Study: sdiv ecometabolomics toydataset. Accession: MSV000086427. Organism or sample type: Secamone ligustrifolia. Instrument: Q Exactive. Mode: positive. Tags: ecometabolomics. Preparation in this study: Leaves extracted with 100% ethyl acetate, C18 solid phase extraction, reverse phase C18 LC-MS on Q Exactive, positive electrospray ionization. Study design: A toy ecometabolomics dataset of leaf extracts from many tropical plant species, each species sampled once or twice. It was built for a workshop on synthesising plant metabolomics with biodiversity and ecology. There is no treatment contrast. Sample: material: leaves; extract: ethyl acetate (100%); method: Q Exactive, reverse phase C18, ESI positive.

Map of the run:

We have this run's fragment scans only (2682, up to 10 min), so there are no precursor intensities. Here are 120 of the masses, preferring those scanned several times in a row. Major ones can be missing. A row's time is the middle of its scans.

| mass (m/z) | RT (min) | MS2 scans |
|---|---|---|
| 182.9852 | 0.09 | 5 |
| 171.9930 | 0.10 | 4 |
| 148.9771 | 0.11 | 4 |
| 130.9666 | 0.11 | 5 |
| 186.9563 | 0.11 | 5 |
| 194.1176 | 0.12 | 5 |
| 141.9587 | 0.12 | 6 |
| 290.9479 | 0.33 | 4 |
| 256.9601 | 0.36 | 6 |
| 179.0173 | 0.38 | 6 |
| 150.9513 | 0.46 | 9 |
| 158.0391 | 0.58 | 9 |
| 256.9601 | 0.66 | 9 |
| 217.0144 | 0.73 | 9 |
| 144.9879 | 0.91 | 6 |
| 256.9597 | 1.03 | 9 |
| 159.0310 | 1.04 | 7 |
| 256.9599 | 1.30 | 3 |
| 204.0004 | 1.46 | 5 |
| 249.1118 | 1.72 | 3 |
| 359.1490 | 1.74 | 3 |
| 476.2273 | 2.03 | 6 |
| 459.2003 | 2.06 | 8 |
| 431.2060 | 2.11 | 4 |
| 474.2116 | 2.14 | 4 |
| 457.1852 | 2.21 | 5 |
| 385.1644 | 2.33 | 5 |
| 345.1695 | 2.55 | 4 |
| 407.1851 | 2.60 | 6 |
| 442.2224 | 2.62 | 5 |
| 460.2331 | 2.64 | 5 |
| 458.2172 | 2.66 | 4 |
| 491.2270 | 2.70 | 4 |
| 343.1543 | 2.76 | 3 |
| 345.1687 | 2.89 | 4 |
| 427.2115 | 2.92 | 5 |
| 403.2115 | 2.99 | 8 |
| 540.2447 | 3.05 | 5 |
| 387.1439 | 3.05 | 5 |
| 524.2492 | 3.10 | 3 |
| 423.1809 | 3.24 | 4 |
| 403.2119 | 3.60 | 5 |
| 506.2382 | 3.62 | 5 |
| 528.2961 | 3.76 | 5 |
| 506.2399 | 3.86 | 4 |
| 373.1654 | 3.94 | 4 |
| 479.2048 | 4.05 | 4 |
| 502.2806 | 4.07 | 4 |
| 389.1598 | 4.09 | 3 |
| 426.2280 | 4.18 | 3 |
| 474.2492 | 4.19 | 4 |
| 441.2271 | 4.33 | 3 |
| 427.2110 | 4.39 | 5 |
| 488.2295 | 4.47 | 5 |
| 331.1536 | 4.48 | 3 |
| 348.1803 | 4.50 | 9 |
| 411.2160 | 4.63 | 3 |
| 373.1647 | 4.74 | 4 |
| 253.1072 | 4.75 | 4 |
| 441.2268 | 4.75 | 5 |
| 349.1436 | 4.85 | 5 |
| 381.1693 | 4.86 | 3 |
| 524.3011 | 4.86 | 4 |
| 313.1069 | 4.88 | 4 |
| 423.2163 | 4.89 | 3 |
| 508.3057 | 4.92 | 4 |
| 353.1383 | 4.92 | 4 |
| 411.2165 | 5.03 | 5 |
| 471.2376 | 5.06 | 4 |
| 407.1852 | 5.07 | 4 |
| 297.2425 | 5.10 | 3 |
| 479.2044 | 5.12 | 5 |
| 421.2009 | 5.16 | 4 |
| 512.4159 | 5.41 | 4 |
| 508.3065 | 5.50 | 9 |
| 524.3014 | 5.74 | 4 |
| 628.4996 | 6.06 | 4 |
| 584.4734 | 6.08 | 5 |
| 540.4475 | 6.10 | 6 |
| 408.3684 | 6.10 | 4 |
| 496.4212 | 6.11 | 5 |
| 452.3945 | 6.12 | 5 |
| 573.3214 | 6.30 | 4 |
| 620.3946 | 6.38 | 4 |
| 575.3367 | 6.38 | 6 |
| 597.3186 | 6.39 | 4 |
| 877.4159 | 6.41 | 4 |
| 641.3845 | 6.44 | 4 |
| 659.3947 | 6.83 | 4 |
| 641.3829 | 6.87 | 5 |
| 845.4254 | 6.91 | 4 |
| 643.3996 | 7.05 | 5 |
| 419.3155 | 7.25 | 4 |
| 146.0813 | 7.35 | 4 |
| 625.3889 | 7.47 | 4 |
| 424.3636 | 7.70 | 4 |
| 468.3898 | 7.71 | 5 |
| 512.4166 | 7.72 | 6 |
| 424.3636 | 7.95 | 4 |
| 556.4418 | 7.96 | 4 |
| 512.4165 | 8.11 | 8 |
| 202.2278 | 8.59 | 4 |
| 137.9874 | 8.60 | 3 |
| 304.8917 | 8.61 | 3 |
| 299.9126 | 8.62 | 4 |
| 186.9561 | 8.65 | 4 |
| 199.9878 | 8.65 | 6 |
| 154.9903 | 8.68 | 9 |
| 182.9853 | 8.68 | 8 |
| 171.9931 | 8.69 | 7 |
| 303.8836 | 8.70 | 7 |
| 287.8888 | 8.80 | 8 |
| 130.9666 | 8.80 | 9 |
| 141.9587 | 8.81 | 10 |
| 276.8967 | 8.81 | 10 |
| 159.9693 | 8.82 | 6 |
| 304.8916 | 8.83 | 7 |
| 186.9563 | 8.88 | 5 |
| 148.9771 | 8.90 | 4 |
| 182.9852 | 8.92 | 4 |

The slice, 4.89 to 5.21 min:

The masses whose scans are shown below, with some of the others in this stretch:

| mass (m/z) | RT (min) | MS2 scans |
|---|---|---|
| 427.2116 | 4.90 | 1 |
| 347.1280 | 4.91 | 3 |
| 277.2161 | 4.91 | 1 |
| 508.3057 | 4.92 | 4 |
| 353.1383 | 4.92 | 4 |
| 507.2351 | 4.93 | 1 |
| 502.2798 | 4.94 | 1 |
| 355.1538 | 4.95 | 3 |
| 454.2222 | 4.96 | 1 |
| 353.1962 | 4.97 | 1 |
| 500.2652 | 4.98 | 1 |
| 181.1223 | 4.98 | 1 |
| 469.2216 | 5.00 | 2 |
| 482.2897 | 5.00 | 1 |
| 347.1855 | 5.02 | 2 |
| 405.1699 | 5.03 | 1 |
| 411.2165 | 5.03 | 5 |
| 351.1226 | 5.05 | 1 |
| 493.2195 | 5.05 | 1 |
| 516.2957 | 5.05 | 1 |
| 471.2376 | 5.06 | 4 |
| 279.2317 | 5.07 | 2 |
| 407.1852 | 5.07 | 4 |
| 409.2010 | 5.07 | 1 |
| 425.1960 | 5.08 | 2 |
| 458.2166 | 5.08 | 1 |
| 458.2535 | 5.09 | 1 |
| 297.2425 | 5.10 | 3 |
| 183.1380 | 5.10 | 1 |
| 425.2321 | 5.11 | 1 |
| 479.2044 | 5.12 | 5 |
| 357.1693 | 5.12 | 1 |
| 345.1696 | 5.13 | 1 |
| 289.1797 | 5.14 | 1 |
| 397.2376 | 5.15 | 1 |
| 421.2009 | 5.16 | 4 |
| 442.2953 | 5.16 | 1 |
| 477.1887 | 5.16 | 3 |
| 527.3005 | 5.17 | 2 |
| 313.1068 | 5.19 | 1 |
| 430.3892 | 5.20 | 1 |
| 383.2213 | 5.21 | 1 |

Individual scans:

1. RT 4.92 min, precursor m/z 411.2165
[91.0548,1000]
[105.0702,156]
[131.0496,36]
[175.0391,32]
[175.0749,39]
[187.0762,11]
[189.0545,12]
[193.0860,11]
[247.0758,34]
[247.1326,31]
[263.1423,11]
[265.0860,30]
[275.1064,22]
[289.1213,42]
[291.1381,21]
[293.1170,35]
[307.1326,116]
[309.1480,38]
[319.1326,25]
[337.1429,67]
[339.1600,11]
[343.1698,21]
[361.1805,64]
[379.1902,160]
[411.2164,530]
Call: Composition C25H31O5+; not identified further.
Assigned peaks:
- 91.0548: C7H7+
- 105.0702: C8H9+
- 361.1805: C24H25O3+
- 411.2164: C25H31O5+ (precursor)

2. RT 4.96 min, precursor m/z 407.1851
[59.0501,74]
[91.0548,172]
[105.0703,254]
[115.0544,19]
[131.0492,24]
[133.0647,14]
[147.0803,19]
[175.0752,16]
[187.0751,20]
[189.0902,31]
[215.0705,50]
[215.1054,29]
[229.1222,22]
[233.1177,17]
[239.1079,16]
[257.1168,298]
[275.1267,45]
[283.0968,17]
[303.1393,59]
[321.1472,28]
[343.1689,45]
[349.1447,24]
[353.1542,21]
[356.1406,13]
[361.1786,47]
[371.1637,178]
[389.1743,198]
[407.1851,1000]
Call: Best ion formula, uncertain: C25H27O5+.

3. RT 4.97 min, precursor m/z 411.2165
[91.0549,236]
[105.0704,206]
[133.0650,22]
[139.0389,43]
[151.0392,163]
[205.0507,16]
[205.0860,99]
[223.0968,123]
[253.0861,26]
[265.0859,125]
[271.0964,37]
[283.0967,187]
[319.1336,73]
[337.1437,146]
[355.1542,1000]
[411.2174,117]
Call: Composition C25H31O5+; not identified further. Class: Linear 1,3-diarylpropanoids.
Assigned peaks:
- 91.0549: C7H7+
- 105.0704: C8H9+
- 139.0389: C7H7O3+
- 151.0392: C8H7O3+
- 205.0860: C12H13O3+
- 223.0968: C12H15O4+
- 265.0859: C17H13O3+
- 283.0967: C17H15O4+
- 337.1437: C21H21O4+
- 355.1542: C21H23O5+
- 411.2174: C25H31O5+ (precursor)

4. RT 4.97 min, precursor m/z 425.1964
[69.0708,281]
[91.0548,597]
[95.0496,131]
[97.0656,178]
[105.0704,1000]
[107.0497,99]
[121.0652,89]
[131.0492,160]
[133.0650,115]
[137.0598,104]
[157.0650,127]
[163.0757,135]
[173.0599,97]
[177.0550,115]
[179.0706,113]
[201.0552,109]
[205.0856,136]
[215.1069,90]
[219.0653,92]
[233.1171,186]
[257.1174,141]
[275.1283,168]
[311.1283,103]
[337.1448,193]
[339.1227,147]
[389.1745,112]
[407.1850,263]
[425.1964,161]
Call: Ion C25H29O6+, likely [M+H]+ of C25H28O6; structure open.
Assigned peaks:
- 69.0708: C5H9+
- 91.0548: C7H7+
- 95.0496: C6H7O+
- 97.0656: C6H9O+
- 105.0704: C8H9+
- 107.0497: C7H7O+
- 121.0652: C8H9O+
- 131.0492: C9H7O+
- 133.0650: C9H9O+
- 137.0598: C8H9O2+
- 157.0650: C11H9O+
- 163.0757: C10H11O2+
- 173.0599: C11H9O2+
- 177.0550: C10H9O3+
- 179.0706: C10H11O3+
- 201.0552: C12H9O3+
- 215.1069: C14H15O2+
- 219.0653: C12H11O4+
- 257.1174: C16H17O3+
- 275.1283: C16H19O4+
- 311.1283: C19H19O4+
- 337.1448: C21H21O4+
- 339.1227: C20H19O5+
- 425.1964: C25H29O6+ (precursor)

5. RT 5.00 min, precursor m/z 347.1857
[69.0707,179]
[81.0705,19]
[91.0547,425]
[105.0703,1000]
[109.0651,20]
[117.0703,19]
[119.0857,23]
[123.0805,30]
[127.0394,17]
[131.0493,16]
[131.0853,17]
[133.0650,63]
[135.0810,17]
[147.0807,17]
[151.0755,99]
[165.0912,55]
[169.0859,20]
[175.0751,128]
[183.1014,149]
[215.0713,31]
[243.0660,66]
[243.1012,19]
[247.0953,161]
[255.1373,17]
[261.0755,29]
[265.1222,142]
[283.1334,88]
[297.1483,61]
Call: Ion C20H27O5+, likely [M+H]+ of C20H26O5; structure open.
Assigned peaks:
- 69.0707: C5H9+
- 91.0547: C7H7+
- 105.0703: C8H9+
- 133.0650: C9H9O+
- 151.0755: C9H11O2+
- 165.0912: C10H13O2+
- 175.0751: C11H11O2+
- 183.1014: C10H15O3+
- 283.1334: C18H19O3+

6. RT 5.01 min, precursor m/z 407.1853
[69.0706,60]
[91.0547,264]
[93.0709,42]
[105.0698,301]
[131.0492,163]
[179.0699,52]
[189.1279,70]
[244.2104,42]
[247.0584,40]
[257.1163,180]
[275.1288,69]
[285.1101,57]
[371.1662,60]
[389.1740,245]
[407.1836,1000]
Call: Neutral losses: 2 H2O to 371.1662. Small ions: 105.0698 C8H9+, 91.0547 C7H7+, 69.0706 C5H9+. Often a marker: 91.0547 (benzyl or tropylium); isomers are possible.

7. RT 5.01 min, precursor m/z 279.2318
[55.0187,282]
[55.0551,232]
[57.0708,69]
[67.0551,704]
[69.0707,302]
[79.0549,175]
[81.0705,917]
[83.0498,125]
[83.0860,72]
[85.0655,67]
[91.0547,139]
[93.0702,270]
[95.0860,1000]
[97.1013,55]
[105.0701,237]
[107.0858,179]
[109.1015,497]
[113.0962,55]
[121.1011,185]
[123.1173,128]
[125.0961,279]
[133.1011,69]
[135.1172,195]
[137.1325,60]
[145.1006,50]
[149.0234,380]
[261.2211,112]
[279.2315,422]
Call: Composition C18H31O2+; not identified further. Class: Fatty Acyls.
Assigned peaks:
- 55.0187: C3H3O+
- 55.0551: C4H7+
- 57.0708: C4H9+
- 67.0551: C5H7+
- 69.0707: C5H9+
- 79.0549: C6H7+
- 81.0705: C6H9+
- 83.0498: C5H7O+
- 83.0860: C6H11+
- 85.0655: C5H9O+
- 91.0547: C7H7+
- 93.0702: C7H9+
- 95.0860: C7H11+
- 97.1013: C7H13+
- 105.0701: C8H9+
- 107.0858: C8H11+
- 109.1015: C8H13+
- 113.0962: C7H13O+
- 121.1011: C9H13+
- 123.1173: C9H15+
- 125.0961: C8H13O+
- 133.1011: C10H13+
- 135.1172: C10H15+
- 137.1325: C10H17+
- 279.2315: C18H31O2+ (precursor)

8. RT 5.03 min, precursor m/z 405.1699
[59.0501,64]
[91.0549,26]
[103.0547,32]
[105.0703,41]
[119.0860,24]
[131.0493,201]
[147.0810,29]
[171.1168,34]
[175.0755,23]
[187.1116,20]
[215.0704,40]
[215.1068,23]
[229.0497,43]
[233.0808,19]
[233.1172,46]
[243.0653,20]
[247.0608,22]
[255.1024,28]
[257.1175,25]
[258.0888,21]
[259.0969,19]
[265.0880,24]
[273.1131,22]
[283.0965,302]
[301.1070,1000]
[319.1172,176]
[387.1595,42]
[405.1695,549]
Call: Composition C25H25O5+; not identified further.
Assigned peaks:
- 59.0501: C3H7O+
- 105.0703: C8H9+
- 131.0493: C9H7O+
- 229.0497: C13H9O4+
- 233.1172: C14H17O3+
- 283.0965: C17H15O4+
- 301.1070: C17H17O5+
- 387.1595: C25H23O4+
- 405.1695: C25H25O5+ (precursor)

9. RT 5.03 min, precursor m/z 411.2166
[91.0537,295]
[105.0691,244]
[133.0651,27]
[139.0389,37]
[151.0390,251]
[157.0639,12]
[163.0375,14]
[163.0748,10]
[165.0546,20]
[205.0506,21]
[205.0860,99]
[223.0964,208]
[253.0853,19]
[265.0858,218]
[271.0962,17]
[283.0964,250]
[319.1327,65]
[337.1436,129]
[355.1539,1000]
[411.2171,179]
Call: Ion C25H31O5+, likely [M+H]+ of C25H30O5; structure open.

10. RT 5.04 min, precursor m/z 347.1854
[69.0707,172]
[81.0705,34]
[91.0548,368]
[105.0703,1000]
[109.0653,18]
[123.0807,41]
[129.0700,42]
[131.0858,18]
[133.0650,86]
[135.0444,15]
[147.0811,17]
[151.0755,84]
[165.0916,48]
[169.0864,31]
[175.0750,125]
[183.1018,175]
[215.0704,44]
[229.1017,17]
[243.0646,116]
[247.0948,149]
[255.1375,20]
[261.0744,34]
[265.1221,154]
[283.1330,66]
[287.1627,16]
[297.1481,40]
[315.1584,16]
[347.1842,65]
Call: Ion C20H27O5+, likely [M+H]+ of C20H26O5; structure open.
Assigned peaks:
- 69.0707: C5H9+
- 91.0548: C7H7+
- 105.0703: C8H9+
- 123.0807: C8H11O+
- 129.0700: C10H9+
- 133.0650: C9H9O+
- 151.0755: C9H11O2+
- 165.0916: C10H13O2+
- 183.1018: C10H15O3+
- 215.0704: C13H11O3+
- 283.1330: C18H19O3+
- 347.1842: C20H27O5+ (precursor)

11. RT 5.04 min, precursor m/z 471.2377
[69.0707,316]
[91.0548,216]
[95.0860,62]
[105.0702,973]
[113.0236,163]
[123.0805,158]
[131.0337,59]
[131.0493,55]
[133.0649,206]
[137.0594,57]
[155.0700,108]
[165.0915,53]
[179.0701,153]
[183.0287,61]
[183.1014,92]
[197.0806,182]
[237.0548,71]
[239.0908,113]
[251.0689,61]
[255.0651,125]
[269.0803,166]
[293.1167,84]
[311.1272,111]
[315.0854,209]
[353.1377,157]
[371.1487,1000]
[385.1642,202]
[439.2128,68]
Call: Ion C27H35O7+, likely [M+H]+ of C27H34O7; structure open.
Assigned peaks:
- 69.0707: C5H9+
- 91.0548: C7H7+
- 95.0860: C7H11+
- 105.0702: C8H9+
- 113.0236: C5H5O3+
- 123.0805: C8H11O+
- 131.0337: C5H7O4+
- 131.0493: C9H7O+
- 133.0649: C9H9O+
- 137.0594: C8H9O2+
- 155.0700: C8H11O3+
- 165.0915: C10H13O2+
- 179.0701: C10H11O3+
- 183.0287: C8H7O5+
- 183.1014: C10H15O3+
- 237.0548: C15H9O3+
- 439.2128: C26H31O6+

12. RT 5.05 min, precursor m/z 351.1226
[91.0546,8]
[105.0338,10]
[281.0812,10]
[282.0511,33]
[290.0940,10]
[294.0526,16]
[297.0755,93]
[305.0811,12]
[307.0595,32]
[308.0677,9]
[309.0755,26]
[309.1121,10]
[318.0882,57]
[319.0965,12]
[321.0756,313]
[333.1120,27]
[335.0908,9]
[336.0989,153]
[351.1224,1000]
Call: Ion C21H19O5+, likely [M+H]+ of C21H18O5; structure open.

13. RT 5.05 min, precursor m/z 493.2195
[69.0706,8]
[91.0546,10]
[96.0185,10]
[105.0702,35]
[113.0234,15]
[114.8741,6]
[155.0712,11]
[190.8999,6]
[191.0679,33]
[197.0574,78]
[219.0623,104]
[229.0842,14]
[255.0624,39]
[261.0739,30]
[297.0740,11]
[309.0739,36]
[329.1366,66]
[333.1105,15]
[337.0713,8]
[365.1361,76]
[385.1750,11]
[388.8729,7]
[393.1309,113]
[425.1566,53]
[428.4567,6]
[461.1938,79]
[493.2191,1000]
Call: Elutes with scan 11, and the two masses fit one molecule, C27H34O7, as [M+H]+ there and [M+Na]+ here. The ion is then C27H34NaO7+.
Assigned peaks:
- 69.0706: C5H9+
- 91.0546: C7H7+
- 105.0702: C8H9+
- 113.0234: C5H5O3+
- 155.0712: C8H11O3+
- 191.0679: C9H12NaO3+
- 197.0574: C11H10NaO2+
- 229.0842: C12H14NaO3+
- 261.0739: C12H14NaO5+
- 297.0740: C15H14NaO5+
- 309.0739: C16H14NaO5+
- 329.1366: C17H22NaO5+
- 333.1105: C19H18NaO4+
- 365.1361: C20H22NaO5+
- 393.1309: C21H22NaO6+
- 461.1938: C26H30NaO6+
- 493.2191: C27H34NaO7+ (precursor)

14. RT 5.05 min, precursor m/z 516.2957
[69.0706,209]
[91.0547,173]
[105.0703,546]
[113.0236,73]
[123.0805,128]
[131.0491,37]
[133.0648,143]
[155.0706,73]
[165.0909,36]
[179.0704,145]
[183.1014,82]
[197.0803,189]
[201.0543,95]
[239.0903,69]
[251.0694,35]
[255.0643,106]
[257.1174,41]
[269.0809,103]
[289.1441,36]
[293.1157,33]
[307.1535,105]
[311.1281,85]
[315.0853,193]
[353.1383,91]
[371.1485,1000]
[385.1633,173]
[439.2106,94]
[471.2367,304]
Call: Best ion formula, uncertain: C29H42NO7+.

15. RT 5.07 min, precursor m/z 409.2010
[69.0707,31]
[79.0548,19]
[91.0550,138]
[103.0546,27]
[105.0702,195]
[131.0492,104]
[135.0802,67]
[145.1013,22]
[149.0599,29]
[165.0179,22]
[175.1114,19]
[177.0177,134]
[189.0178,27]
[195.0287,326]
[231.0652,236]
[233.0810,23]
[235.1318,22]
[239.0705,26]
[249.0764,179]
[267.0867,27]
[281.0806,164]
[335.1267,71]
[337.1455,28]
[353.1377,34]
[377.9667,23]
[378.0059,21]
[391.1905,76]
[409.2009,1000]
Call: Ion C25H29O5+, likely [M+H]+ of C25H28O5; structure open.
Chance of each structure for C25H28O5 [M+H]+:
- CC(C)=CCc1c(O)c2c(c(C(=O)C=Cc3ccccc3)c1O)OC(C(C)(C)O)C2: 15%
- CC(C)=CCc1c2c(c(O)c3c1OC(c1ccccc1)CC3=O)CC(C(C)(C)O)O2 (in silico): 3%
- something else: 82%
Assigned peaks:
- 69.0707: C5H9+
- 79.0548: C6H7+
- 91.0550: C7H7+
- 103.0546: C8H7+
- 105.0702: C8H9+
- 131.0492: C9H7O+
- 135.0802: C9H11O+
- 145.1013: C11H13+
- 149.0599: C9H9O2+
- 165.0179: C8H5O4+
- 195.0287: C9H7O5+
- 231.0652: C13H11O4+
- 233.0810: C13H13O4+
- 239.0705: C15H11O3+
- 249.0764: C13H13O5+
- 337.1455: C21H21O4+
- 391.1905: C25H27O4+
- 409.2009: C25H29O5+ (precursor)

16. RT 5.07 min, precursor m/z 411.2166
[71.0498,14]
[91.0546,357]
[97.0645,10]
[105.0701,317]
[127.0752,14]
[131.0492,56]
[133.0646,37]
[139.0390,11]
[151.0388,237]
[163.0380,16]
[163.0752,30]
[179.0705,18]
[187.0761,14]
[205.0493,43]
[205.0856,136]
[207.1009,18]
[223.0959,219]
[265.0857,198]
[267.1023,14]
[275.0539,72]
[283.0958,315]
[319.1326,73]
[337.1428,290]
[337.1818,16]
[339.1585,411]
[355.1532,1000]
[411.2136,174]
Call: Composition C25H31O5+; not identified further. A better scan would help confirm this.

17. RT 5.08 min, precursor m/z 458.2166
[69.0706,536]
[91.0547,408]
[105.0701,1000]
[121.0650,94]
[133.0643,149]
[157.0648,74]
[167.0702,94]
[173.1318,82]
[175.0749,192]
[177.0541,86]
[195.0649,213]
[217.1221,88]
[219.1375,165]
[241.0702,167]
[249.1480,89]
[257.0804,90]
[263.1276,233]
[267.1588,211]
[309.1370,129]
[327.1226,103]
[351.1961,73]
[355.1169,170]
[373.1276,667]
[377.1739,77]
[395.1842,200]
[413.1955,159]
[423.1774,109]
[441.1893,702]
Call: Best ion formula, uncertain: C25H32NO7+. This ion alone may not settle the call.

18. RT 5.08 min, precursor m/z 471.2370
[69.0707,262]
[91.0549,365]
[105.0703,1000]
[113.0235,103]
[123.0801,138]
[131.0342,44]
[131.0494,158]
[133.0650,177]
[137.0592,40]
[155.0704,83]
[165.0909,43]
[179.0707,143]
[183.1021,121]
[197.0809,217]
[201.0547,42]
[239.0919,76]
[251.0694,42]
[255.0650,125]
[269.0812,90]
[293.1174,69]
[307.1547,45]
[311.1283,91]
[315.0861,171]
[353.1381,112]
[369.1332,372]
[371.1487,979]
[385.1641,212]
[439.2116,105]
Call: Ion C27H35O7+, likely [M+H]+ of C27H34O7; structure open.
Assigned peaks:
- 69.0707: C5H9+
- 91.0549: C7H7+
- 105.0703: C8H9+
- 113.0235: C5H5O3+
- 123.0801: C8H11O+
- 131.0342: C5H7O4+
- 131.0494: C9H7O+
- 133.0650: C9H9O+
- 155.0704: C8H11O3+
- 165.0909: C10H13O2+
- 179.0707: C10H11O3+
- 183.1021: C10H15O3+
- 197.0809: C10H13O4+
- 201.0547: C12H9O3+
- 239.0919: C12H15O5+
- 269.0812: C16H13O4+
- 293.1174: C19H17O3+
- 307.1547: C17H23O5+
- 311.1283: C19H19O4+
- 439.2116: C26H31O6+

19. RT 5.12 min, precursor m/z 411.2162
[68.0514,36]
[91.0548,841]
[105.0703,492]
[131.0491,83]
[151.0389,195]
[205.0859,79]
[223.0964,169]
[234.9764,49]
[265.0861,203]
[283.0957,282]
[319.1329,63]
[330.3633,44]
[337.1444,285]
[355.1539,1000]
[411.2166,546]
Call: Ion C25H31O5+, likely [M+H]+ of C25H30O5; structure open. Class: Linear 1,3-diarylpropanoids.
Assigned peaks:
- 91.0548: C7H7+
- 105.0703: C8H9+
- 131.0491: C9H7O+
- 151.0389: C8H7O3+
- 205.0859: C12H13O3+
- 265.0861: C17H13O3+
- 337.1444: C21H21O4+
- 411.2166: C25H31O5+ (precursor)

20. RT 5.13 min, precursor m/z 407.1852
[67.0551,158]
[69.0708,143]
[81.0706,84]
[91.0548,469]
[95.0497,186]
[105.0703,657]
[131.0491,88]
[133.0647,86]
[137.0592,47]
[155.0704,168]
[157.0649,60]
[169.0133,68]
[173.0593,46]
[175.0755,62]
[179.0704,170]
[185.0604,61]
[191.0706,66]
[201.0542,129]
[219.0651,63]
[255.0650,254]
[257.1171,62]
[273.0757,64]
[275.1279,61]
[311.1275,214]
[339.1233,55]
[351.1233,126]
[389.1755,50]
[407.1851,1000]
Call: Best ion formula, uncertain: C25H27O5+.
Assigned peaks:
- 67.0551: C5H7+
- 69.0708: C5H9+
- 81.0706: C6H9+
- 91.0548: C7H7+
- 95.0497: C6H7O+
- 105.0703: C8H9+
- 131.0491: C9H7O+
- 133.0647: C9H9O+
- 155.0704: C8H11O3+
- 157.0649: C11H9O+
- 169.0133: C7H5O5+
- 175.0755: C11H11O2+
- 179.0704: C10H11O3+
- 185.0604: C12H9O2+
- 191.0706: C11H11O3+
- 219.0651: C12H11O4+
- 273.0757: C15H13O5+
- 275.1279: C16H19O4+
- 339.1233: C20H19O5+
- 351.1233: C21H19O5+
- 389.1755: C25H25O4+
- 407.1851: C25H27O5+ (precursor)

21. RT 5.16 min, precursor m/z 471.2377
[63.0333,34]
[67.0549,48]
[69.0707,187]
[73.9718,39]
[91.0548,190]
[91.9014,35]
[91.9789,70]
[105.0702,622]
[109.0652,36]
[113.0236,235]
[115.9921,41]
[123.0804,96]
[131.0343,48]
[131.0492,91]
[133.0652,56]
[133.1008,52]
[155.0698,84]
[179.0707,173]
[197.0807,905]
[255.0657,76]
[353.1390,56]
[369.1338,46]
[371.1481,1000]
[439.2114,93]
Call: Ion C27H35O7+, likely [M+H]+ of C27H34O7; structure open.
Assigned peaks:
- 67.0549: C5H7+
- 69.0707: C5H9+
- 91.0548: C7H7+
- 105.0702: C8H9+
- 113.0236: C5H5O3+
- 123.0804: C8H11O+
- 131.0343: C5H7O4+
- 131.0492: C9H7O+
- 133.0652: C9H9O+
- 133.1008: C10H13+
- 179.0707: C10H11O3+
- 197.0807: C10H13O4+
- 255.0657: C15H11O4+
- 353.1390: C21H21O5+
- 369.1338: C21H21O6+

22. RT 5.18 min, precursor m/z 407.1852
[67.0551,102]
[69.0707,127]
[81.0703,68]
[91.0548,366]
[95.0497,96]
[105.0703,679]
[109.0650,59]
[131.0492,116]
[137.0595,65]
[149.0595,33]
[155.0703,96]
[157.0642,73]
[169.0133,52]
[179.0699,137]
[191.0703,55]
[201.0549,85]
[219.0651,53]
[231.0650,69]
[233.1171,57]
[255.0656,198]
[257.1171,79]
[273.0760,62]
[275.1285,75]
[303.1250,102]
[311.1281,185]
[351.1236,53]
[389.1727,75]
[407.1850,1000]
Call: Best ion formula, uncertain: C25H27O5+.
Assigned peaks:
- 67.0551: C5H7+
- 69.0707: C5H9+
- 81.0703: C6H9+
- 91.0548: C7H7+
- 95.0497: C6H7O+
- 105.0703: C8H9+
- 109.0650: C7H9O+
- 131.0492: C9H7O+
- 137.0595: C8H9O2+
- 149.0595: C9H9O2+
- 155.0703: C8H11O3+
- 169.0133: C7H5O5+
- 191.0703: C11H11O3+
- 201.0549: C12H9O3+
- 219.0651: C12H11O4+
- 255.0656: C15H11O4+
- 273.0760: C15H13O5+
- 275.1285: C16H19O4+
- 303.1250: C17H19O5+
- 311.1281: C19H19O4+
- 351.1236: C21H19O5+
- 407.1850: C25H27O5+ (precursor)

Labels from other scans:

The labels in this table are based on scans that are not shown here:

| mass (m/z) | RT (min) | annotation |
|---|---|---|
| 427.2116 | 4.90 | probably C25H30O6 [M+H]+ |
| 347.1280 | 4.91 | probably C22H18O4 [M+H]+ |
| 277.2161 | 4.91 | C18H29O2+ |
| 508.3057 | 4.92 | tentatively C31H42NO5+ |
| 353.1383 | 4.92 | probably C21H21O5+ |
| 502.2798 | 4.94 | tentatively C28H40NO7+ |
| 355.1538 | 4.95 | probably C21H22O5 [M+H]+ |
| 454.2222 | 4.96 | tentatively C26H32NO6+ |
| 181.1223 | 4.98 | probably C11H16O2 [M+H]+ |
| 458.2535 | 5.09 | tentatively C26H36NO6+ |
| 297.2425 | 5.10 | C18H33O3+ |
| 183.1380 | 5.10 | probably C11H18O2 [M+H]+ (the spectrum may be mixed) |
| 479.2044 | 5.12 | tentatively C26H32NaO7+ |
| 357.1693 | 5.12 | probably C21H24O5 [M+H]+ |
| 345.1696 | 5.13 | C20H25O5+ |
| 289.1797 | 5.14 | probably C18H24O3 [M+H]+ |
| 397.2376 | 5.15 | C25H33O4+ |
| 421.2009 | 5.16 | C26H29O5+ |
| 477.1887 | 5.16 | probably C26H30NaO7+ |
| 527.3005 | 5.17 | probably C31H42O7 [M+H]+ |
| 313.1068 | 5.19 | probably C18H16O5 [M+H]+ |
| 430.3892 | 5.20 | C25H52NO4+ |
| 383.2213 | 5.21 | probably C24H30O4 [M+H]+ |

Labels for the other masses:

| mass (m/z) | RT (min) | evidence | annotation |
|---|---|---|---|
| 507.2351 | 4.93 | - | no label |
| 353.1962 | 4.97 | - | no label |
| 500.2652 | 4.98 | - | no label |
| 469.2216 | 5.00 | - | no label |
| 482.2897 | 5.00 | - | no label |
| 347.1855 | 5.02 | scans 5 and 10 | probably C20H26O5 [M+H]+ |
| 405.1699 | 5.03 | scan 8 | C25H25O5+ |
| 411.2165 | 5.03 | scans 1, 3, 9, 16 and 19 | probably C25H30O5 [M+H]+ |
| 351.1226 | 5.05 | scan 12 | probably C21H18O5 [M+H]+ |
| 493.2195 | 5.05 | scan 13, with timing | probably [M+Na]+ of the molecule that gives 471.2376 (C27H34O7) |
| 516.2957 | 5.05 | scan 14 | tentatively C29H42NO7+ |
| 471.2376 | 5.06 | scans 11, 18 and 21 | probably C27H34O7 [M+H]+ |
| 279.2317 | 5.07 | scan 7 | C18H31O2+ |
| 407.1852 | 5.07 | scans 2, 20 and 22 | tentatively C25H27O5+ |
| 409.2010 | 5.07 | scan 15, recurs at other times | probably C25H28O5 [M+H]+ (perhaps background, or a peak's tail) |
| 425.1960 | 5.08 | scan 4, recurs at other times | probably C25H28O6 [M+H]+ (perhaps background, or a peak's tail) |
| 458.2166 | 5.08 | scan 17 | tentatively C25H32NO7+ |
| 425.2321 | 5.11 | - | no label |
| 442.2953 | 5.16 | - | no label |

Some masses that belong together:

- At 5.06 min, 2 masses probably come from one molecule, C27H34O7: 471.2376 [M+H]+ and 493.2195 [M+Na]+.